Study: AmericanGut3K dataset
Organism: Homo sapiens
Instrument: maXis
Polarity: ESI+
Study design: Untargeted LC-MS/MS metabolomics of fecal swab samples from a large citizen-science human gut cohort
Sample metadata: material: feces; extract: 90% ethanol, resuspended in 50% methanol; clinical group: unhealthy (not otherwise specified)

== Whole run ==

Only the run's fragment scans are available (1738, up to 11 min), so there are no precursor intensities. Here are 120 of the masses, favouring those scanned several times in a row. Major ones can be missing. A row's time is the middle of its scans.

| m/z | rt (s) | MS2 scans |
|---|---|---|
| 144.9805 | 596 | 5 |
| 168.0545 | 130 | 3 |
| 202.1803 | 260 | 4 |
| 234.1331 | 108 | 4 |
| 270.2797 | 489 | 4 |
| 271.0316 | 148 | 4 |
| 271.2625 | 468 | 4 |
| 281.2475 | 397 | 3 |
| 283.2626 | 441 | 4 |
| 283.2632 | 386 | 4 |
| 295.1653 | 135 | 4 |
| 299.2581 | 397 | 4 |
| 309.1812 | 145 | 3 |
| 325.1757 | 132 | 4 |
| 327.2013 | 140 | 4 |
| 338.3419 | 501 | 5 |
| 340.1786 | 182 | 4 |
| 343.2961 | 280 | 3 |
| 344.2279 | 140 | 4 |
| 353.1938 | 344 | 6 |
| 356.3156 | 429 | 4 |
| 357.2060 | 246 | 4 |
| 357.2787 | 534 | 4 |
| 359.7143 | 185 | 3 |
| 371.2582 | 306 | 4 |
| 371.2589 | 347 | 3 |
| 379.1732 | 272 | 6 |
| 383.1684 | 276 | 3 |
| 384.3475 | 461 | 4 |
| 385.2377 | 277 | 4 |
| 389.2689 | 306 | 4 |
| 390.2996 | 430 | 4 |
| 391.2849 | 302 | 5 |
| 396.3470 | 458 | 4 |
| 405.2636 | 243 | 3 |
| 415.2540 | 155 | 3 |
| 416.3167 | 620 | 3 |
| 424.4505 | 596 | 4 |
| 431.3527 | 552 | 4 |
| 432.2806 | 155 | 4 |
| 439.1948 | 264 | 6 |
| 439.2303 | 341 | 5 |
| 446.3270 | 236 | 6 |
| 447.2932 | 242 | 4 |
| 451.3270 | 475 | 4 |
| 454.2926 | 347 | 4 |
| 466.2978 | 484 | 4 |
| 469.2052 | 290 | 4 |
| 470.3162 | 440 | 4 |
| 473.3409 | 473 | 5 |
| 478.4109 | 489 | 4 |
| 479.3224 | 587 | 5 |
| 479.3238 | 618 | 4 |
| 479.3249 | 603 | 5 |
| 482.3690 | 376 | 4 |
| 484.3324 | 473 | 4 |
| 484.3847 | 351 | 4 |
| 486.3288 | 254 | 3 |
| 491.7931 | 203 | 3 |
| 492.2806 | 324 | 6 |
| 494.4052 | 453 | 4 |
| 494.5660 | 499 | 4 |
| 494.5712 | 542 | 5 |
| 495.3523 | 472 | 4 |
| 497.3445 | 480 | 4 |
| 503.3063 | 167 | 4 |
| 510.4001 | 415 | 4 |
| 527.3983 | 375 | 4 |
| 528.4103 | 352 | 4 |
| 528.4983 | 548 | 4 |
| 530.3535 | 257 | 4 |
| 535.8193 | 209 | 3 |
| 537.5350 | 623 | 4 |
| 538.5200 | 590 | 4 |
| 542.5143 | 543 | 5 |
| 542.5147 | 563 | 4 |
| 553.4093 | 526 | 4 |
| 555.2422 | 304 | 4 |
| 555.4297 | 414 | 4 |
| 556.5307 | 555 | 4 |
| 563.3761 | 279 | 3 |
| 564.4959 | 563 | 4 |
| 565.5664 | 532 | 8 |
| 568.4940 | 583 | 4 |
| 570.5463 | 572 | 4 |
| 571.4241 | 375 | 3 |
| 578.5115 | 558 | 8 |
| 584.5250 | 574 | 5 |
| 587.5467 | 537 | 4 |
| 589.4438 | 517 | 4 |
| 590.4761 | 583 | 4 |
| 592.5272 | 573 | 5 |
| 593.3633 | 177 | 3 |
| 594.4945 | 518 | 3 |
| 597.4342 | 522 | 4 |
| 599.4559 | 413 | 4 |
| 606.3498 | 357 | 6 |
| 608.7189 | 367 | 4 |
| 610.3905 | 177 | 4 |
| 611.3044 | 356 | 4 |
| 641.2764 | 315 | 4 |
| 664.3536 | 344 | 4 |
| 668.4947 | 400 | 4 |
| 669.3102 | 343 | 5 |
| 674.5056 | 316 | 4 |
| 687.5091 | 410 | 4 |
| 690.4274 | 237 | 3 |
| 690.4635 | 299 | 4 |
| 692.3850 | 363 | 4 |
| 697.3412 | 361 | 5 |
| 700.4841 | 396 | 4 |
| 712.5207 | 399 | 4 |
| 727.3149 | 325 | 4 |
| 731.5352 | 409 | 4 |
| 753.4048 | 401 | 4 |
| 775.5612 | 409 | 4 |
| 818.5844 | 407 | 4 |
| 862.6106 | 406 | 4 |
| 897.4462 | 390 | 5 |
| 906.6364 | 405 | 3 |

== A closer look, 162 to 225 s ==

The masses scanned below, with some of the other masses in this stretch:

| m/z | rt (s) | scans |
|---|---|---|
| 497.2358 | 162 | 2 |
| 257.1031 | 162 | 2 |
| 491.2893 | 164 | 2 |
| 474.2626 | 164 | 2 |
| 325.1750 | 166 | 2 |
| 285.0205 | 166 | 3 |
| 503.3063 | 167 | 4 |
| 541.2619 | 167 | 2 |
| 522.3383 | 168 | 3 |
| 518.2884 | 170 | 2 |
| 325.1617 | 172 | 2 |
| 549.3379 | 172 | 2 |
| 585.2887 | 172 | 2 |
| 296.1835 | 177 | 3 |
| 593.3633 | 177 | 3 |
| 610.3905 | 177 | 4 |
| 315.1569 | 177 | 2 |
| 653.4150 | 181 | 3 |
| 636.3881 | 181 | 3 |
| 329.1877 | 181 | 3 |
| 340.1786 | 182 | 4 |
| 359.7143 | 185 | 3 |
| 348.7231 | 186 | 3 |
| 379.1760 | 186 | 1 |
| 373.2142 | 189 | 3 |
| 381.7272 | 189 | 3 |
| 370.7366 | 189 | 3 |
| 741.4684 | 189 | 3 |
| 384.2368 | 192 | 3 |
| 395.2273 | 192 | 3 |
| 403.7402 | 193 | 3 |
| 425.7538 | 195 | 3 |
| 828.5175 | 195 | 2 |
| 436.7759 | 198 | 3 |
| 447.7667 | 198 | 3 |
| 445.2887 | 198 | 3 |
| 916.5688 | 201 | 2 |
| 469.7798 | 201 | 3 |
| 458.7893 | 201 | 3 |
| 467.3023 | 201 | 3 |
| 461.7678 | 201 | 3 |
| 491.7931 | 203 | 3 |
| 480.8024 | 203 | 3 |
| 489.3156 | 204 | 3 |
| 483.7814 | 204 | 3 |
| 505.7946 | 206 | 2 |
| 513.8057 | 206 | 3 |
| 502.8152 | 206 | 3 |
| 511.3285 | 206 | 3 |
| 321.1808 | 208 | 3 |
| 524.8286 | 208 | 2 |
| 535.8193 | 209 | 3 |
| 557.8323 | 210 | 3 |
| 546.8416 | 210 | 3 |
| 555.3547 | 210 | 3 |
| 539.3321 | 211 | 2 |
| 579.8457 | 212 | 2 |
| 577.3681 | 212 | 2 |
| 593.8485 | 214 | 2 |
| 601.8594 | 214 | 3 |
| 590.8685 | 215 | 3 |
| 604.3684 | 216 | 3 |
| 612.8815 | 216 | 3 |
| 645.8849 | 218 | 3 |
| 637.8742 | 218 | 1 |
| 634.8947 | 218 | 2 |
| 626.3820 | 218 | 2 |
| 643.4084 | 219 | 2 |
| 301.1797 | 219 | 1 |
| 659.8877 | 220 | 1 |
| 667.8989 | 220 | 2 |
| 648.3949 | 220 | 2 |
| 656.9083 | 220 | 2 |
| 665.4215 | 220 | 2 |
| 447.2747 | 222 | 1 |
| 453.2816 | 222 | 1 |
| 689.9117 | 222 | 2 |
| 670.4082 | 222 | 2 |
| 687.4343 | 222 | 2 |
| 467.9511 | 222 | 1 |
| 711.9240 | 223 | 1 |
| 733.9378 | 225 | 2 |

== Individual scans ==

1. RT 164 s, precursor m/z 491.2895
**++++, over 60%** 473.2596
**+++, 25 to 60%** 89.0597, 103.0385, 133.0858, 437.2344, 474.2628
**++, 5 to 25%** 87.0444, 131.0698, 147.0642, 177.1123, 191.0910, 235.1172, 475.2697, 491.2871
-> Ion formula probably C28H44O5P+. This spectrum alone may not be enough to confirm it.

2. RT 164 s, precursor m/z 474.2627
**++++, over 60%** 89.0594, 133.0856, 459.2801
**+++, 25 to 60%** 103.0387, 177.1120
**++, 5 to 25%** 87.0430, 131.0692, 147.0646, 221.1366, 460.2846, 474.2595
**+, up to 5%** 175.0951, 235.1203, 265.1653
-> Low-mass fragments fit 103.0387 C4H7O3+, 89.0594 C4H9O2+, 87.0430 C4H7O2+.

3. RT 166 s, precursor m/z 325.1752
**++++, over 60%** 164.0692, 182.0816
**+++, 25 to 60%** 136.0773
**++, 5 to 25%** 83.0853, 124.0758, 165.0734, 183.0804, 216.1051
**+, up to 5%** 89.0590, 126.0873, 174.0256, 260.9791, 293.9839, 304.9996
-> Composition C16H25N2O5+; not identified further. This scan alone may not settle the call.

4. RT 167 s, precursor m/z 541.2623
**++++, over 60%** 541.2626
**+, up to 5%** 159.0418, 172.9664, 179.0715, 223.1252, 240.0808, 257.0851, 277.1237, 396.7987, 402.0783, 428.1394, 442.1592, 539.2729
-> Ion formula probably C22H46KO12+. This ion alone may not settle the call.

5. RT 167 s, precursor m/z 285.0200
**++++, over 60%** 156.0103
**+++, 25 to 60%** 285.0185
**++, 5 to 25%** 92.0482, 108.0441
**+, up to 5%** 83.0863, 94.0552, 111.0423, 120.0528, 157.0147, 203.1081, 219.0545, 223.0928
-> [M+H]+ of C10H9ClN4O2S; probably Sulfachloropyridazine, Nc1ccc(S(=O)(=O)Nc2ccc(Cl)nn2)cc1 or a near isomer. Class: Benzene and substituted derivatives. This scan alone may not settle the call.
Peak formulas, by exact mass:
  108.0441 C6H6NO+
  156.0103 C6H6NO2S+
  285.0185 C10H10ClN4O2S+ (precursor)

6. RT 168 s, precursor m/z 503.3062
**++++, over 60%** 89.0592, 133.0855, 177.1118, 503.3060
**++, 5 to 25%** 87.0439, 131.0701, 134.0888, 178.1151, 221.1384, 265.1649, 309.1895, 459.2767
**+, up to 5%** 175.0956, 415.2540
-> [M+H]+, C22H46O12, OCCOCCOCCOCCOCCOCCOCCOCCOCCOCCOCCO, undecaethylene glycol [level 2] Stereochemistry is not determined.
Peak formulas, by exact mass:
  87.0439 C4H7O2+
  89.0592 C4H9O2+
  131.0701 C6H11O3+
  175.0956 C8H15O4+
  177.1118 C8H17O4+
  221.1384 C10H21O5+
  265.1649 C12H25O6+
  503.3060 C22H47O12+ (precursor)

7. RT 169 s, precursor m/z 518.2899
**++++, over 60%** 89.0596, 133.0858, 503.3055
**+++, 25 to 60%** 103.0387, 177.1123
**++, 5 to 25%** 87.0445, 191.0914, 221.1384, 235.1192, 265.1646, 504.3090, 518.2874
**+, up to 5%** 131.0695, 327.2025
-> Low-mass fragments fit 103.0387 C4H7O3+, 89.0596 C4H9O2+, 87.0445 C4H7O2+.

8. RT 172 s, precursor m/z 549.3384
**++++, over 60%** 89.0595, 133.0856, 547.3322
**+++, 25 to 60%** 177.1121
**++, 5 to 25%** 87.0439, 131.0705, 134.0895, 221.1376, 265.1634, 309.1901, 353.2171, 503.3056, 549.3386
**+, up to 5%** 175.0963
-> Low-mass fragments fit 131.0705 C6H11O3+, 89.0595 C4H9O2+, 87.0439 C4H7O2+.

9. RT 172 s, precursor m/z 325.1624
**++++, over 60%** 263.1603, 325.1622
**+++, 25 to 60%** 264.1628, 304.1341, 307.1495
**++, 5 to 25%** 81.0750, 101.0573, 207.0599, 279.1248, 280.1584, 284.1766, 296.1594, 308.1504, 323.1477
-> Ion formula probably C15H26NaO6+.

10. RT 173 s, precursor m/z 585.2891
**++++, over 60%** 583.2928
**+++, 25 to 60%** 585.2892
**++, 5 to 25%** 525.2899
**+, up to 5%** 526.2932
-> Ion formula probably C24H50KO13+. This scan alone may not settle the call. Some main peaks are unassigned, so the spectrum may be mixed.

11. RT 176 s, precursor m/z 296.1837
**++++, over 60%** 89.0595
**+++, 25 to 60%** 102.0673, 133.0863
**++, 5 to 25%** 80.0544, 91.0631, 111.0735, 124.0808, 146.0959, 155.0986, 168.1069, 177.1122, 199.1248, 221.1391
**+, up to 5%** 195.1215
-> Ion formula probably C16H26NO4+. This scan alone may not settle the call.
Peak formulas, by exact mass:
  146.0959 C10H12N+

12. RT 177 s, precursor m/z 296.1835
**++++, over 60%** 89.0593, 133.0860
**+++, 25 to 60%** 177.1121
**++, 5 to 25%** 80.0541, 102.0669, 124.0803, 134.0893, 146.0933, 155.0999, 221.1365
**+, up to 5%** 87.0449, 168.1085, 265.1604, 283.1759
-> Ion formula probably C16H26NO4+. This scan alone may not settle the call.

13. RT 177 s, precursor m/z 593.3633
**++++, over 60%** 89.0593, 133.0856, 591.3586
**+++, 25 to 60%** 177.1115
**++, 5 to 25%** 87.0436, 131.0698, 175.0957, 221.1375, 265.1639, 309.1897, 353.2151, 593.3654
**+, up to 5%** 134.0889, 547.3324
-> Low-mass fragments fit 89.0593 C4H9O2+, 87.0436 C4H7O2+.

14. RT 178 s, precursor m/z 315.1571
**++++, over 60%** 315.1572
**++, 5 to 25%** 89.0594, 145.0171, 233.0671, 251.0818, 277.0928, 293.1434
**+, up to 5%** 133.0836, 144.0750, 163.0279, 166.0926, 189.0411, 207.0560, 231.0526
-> Ion formula probably C19H23O4+. This scan alone may not settle the call.

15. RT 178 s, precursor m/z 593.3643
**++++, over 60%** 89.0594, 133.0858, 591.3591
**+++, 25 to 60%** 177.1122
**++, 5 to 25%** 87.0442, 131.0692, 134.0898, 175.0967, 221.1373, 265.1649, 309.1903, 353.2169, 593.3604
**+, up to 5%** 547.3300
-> Low-mass fragments fit 89.0594 C4H9O2+, 87.0442 C4H7O2+.

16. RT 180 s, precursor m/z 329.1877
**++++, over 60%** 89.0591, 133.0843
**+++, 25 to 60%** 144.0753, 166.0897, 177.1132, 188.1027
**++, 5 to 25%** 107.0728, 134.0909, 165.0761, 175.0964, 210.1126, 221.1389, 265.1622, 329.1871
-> Ion formula probably C19H25N2O3+. This scan alone may not settle the call. Some main peaks are unassigned, so the spectrum may be mixed.

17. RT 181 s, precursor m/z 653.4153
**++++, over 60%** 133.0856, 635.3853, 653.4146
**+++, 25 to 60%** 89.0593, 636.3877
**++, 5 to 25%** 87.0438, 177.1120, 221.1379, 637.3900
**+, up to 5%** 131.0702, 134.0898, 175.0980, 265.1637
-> Low-mass fragments fit 89.0593 C4H9O2+, 87.0438 C4H7O2+.

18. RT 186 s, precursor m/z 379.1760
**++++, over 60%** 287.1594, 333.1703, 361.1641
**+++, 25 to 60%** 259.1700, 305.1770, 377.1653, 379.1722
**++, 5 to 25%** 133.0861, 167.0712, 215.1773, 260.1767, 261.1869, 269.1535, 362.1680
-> Likely formula C20H26O7 ([M+H]+, ion C20H27O7+).
Peak formulas, by exact mass:
  167.0712 C9H11O3+
  259.1700 C17H23O2+
  260.1767 C17H24O2+•
  269.1535 C18H21O2+
  333.1703 C19H25O5+
  361.1641 C20H25O6+
  379.1722 C20H27O7+ (precursor)
Chance of each structure for C20H26O7 [M+H]+:
  0.19 gibberellin A17, C=C1CC23CC1(O)CCC2C1(C(=O)O)CCCC(C)(C(=O)O)C1C3C(=O)O
  0.13 Gibberellin A66, C=C1C2CCC3C4(C(=O)O)CCCC(C)(C(=O)O)C4C(C(=O)O)C3(C2)C1O
  0.08 Viburspiran, CCCCCC1C2C(=O)OC(=O)C23CCC12C(=O)OC(=O)C2CC(C)C3O
  0.60 not listed

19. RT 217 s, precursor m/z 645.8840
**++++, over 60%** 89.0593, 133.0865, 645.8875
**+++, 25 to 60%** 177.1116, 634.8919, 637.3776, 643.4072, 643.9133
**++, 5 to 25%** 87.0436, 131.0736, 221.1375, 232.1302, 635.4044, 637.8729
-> Low-mass fragments fit 89.0593 C4H9O2+, 87.0436 C4H7O2+.

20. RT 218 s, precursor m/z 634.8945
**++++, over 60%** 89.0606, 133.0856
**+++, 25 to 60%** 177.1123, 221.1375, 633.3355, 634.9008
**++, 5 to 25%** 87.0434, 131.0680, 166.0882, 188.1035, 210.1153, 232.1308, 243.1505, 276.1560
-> Low-mass fragments fit 89.0606 C4H9O2+, 87.0434 C4H7O2+.

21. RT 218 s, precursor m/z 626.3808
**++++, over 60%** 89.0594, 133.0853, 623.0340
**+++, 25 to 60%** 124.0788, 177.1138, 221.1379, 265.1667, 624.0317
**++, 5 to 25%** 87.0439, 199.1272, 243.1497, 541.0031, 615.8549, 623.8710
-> Low-mass fragments fit 89.0594 C4H9O2+, 87.0439 C4H7O2+.

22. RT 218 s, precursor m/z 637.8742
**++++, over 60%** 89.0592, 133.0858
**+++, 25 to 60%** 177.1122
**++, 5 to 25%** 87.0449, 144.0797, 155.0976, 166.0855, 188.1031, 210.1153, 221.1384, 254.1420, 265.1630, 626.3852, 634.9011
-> Low-mass fragments fit 89.0592 C4H9O2+, 87.0449 C4H7O2+.

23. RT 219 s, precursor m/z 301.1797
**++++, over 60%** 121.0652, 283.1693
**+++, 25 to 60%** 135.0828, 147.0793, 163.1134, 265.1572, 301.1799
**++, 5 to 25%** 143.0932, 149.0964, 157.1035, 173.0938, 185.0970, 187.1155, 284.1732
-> Composition C19H25O3+; not identified further. This scan alone may not settle the call.
Peak formulas, by exact mass:
  121.0652 C8H9O+
  147.0793 C10H11O+
  149.0964 C10H13O+
  185.0970 C13H13O+
  265.1572 C19H21O+
  283.1693 C19H23O2+
  301.1799 C19H25O3+ (precursor)
Chance of each structure for C19H24O3 [M+H]+:
  0.24 Testolactone, CC12CCC3C(CCC4=CC(=O)C=CC43C)C1CCC(=O)O2
  0.16 9alpha-hydroxyandrosta-1,4-diene-3,17-dione, CC12CCC3(O)C(CCC4=CC(=O)C=CC43C)C1CCC2=O
  0.11 CC12C=CC(=O)C=C1CCC1C2C(O)CC2(C)C(=O)CCC12
  0.49 not listed

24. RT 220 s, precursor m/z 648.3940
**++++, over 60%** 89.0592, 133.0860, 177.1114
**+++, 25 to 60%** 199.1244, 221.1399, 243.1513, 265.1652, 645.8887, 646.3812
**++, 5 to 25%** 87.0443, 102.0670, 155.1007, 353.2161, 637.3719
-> Ion formula probably C32H58NO12+. This scan alone may not settle the call.
Peak formulas, by exact mass:
  87.0443 C4H7O2+
  89.0592 C4H9O2+
  177.1114 C8H17O4+
  221.1399 C13H19NO2+•
  265.1652 C12H25O6+
  353.2161 C16H33O8+

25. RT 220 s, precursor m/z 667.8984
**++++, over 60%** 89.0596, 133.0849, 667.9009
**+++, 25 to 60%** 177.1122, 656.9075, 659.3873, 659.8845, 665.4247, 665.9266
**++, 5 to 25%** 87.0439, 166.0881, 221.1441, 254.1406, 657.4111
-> Low-mass fragments fit 89.0596 C4H9O2+, 87.0439 C4H7O2+.

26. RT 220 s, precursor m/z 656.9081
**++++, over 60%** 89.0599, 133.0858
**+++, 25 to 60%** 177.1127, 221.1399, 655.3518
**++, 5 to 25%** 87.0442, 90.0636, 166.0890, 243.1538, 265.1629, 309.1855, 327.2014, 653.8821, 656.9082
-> Low-mass fragments fit 89.0599 C4H9O2+, 87.0442 C4H7O2+.

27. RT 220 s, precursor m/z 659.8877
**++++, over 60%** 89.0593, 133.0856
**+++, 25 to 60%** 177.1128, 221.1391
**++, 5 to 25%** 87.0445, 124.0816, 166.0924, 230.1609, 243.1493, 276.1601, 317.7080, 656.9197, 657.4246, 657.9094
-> Low-mass fragments fit 89.0593 C4H9O2+, 87.0445 C4H7O2+.

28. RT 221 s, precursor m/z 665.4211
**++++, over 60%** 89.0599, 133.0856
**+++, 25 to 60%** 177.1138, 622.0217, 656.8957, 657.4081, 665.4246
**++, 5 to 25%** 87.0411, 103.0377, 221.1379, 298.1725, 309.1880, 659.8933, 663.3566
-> Ion formula probably C32H66KO11+. This scan alone may not settle the call.

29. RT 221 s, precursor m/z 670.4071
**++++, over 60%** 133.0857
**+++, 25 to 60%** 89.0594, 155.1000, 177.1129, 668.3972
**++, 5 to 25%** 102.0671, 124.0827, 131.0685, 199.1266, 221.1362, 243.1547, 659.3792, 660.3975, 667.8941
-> Low-mass fragments fit 89.0594 C4H9O2+.

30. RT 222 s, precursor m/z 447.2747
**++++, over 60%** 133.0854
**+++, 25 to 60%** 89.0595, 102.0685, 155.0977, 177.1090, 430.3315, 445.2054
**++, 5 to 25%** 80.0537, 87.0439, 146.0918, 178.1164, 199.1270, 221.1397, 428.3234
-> Ion formula probably C26H39O6+. This scan alone may not settle the call.

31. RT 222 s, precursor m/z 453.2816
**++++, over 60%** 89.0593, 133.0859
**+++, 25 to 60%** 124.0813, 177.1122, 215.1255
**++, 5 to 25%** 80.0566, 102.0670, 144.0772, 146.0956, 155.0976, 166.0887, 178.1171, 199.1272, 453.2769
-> Low-mass fragments fit 146.0956 C10H12N+, 89.0593 C4H9O2+.

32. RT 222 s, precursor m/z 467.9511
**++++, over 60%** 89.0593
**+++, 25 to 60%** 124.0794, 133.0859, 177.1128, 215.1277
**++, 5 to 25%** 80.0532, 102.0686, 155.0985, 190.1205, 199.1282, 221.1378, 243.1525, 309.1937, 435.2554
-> Low-mass fragments fit 89.0593 C4H9O2+. Tentative formulas, best first: C13H18BrCl2KN3O4+ 0.21.

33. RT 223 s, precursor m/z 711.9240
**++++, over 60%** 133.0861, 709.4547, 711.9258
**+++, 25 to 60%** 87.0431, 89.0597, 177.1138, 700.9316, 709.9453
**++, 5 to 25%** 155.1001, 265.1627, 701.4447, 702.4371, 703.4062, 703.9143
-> Low-mass fragments fit 89.0597 C4H9O2+, 87.0431 C4H7O2+.

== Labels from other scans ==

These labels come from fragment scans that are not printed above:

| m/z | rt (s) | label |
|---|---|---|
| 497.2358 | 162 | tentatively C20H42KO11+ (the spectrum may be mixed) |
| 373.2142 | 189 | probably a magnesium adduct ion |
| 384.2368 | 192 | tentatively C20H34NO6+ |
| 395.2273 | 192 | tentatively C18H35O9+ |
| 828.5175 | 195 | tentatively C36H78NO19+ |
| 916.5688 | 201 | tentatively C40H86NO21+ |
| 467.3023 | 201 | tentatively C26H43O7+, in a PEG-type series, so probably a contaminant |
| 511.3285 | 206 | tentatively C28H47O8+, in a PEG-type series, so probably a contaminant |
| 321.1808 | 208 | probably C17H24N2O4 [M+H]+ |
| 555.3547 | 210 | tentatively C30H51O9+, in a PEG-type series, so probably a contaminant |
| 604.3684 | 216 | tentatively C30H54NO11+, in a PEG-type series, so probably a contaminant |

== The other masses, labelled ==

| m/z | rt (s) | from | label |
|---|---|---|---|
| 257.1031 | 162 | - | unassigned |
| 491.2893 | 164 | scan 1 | tentatively C28H44O5P+, in a PEG-type series, so probably a contaminant |
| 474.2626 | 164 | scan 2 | unassigned |
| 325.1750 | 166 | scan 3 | probably C16H25N2O5+ |
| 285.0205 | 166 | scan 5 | likely Sulfachloropyridazine or an isomer, C10H9ClN4O2S [M+H]+, often an added standard |
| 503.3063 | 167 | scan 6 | putatively undecaethylene glycol, C22H46O12 [M+H]+, usually a lab contaminant |
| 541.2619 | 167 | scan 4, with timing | probably [M+K]+ of the molecule that gives 503.3063 (putatively undecaethylene glycol), usually a lab contaminant |
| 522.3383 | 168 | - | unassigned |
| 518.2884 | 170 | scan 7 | unassigned |
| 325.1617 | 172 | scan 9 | tentatively C15H26NaO6+ |
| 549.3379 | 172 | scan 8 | unassigned |
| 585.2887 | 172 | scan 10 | tentatively C24H50KO13+ (the spectrum may be mixed) |
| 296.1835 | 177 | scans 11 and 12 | tentatively C16H26NO4+ |
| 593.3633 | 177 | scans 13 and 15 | unassigned |
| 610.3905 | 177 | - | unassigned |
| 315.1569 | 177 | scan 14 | tentatively C19H23O4+ |
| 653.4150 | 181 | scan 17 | unassigned |
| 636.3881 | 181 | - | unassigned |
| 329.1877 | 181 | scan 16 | tentatively C19H25N2O3+ (the spectrum may be mixed) |
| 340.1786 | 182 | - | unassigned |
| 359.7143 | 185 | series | probably an ethoxylated polymer, one of a series 44.026 Da apart in neutral mass |
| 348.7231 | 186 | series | probably an ethoxylated polymer, one of a series 44.026 Da apart in neutral mass |
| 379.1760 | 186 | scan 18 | probably C20H26O7 [M+H]+ |
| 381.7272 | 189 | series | probably an ethoxylated polymer, one of a series 44.026 Da apart in neutral mass |
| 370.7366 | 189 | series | probably an ethoxylated polymer, one of a series 44.026 Da apart in neutral mass |
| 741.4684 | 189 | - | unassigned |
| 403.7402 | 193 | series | probably an ethoxylated polymer, one of a series 44.026 Da apart in neutral mass |
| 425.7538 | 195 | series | probably an ethoxylated polymer, one of a series 44.026 Da apart in neutral mass |
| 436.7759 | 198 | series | probably an ethoxylated polymer, one of a series 44.026 Da apart in neutral mass |
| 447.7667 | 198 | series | probably an ethoxylated polymer, one of a series 44.026 Da apart in neutral mass |
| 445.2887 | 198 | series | probably an ethoxylated polymer, one of a series 44.026 Da apart in neutral mass |
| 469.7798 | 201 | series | probably an ethoxylated polymer, one of a series 44.026 Da apart in neutral mass |
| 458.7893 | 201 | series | probably an ethoxylated polymer, one of a series 44.026 Da apart in neutral mass |
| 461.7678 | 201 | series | probably an ethoxylated polymer, one of a series 44.026 Da apart in neutral mass |
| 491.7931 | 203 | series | probably an ethoxylated polymer, one of a series 44.026 Da apart in neutral mass |
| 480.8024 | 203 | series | probably an ethoxylated polymer, one of a series 44.026 Da apart in neutral mass |
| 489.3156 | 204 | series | probably an ethoxylated polymer, one of a series 44.026 Da apart in neutral mass |
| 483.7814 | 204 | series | probably an ethoxylated polymer, one of a series 44.026 Da apart in neutral mass |
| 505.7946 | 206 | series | probably an ethoxylated polymer, one of a series 44.026 Da apart in neutral mass |
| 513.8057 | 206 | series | probably an ethoxylated polymer, one of a series 44.026 Da apart in neutral mass |
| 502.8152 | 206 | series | probably an ethoxylated polymer, one of a series 44.026 Da apart in neutral mass |
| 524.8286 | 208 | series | probably an ethoxylated polymer, one of a series 44.026 Da apart in neutral mass |
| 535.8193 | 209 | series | probably an ethoxylated polymer, one of a series 44.026 Da apart in neutral mass |
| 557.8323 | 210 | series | probably an ethoxylated polymer, one of a series 44.026 Da apart in neutral mass |
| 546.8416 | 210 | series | probably an ethoxylated polymer, one of a series 44.026 Da apart in neutral mass |
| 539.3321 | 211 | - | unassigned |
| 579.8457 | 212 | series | probably an ethoxylated polymer, one of a series 44.026 Da apart in neutral mass |
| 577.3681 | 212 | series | probably an ethoxylated polymer, one of a series 44.026 Da apart in neutral mass |
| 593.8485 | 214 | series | probably an ethoxylated polymer, one of a series 44.026 Da apart in neutral mass |
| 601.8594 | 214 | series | probably an ethoxylated polymer, one of a series 44.026 Da apart in neutral mass |
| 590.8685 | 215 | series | probably an ethoxylated polymer, one of a series 44.026 Da apart in neutral mass |
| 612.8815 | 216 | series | probably an ethoxylated polymer, one of a series 44.026 Da apart in neutral mass |
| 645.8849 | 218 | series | probably an ethoxylated polymer, one of a series 44.026 Da apart in neutral mass |
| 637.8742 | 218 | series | probably an ethoxylated polymer, one of a series 44.026 Da apart in neutral mass |
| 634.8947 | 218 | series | probably an ethoxylated polymer, one of a series 44.026 Da apart in neutral mass |
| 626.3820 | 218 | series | probably an ethoxylated polymer, one of a series 44.026 Da apart in neutral mass |
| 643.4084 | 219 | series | probably an ethoxylated polymer, one of a series 44.026 Da apart in neutral mass |
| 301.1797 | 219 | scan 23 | probably C19H25O3+ |
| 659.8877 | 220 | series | probably an ethoxylated polymer, one of a series 44.026 Da apart in neutral mass |
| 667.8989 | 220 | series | probably an ethoxylated polymer, one of a series 44.026 Da apart in neutral mass |
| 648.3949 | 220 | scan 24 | tentatively C32H58NO12+, in a PEG-type series, so probably a contaminant |
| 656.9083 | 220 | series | probably an ethoxylated polymer, one of a series 44.026 Da apart in neutral mass |
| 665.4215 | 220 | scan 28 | tentatively C32H66KO11+ |
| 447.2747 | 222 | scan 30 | tentatively C26H39O6+, in a PEG-type series, so probably a contaminant |
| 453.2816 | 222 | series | probably an ethoxylated polymer, one of a series 44.026 Da apart in neutral mass |
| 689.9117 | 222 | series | probably an ethoxylated polymer, one of a series 44.026 Da apart in neutral mass |
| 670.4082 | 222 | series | probably an ethoxylated polymer, one of a series 44.026 Da apart in neutral mass |
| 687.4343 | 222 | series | probably an ethoxylated polymer, one of a series 44.026 Da apart in neutral mass |
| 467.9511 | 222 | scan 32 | unassigned |
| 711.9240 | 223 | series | probably an ethoxylated polymer, one of a series 44.026 Da apart in neutral mass |
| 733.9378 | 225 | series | probably an ethoxylated polymer, one of a series 44.026 Da apart in neutral mass |

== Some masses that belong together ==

- At 167 s, 2 masses probably come from one molecule, putatively undecaethylene glycol (C22H46O12), usually a lab contaminant: 503.3063 [M+H]+ and 541.2619 [M+K]+.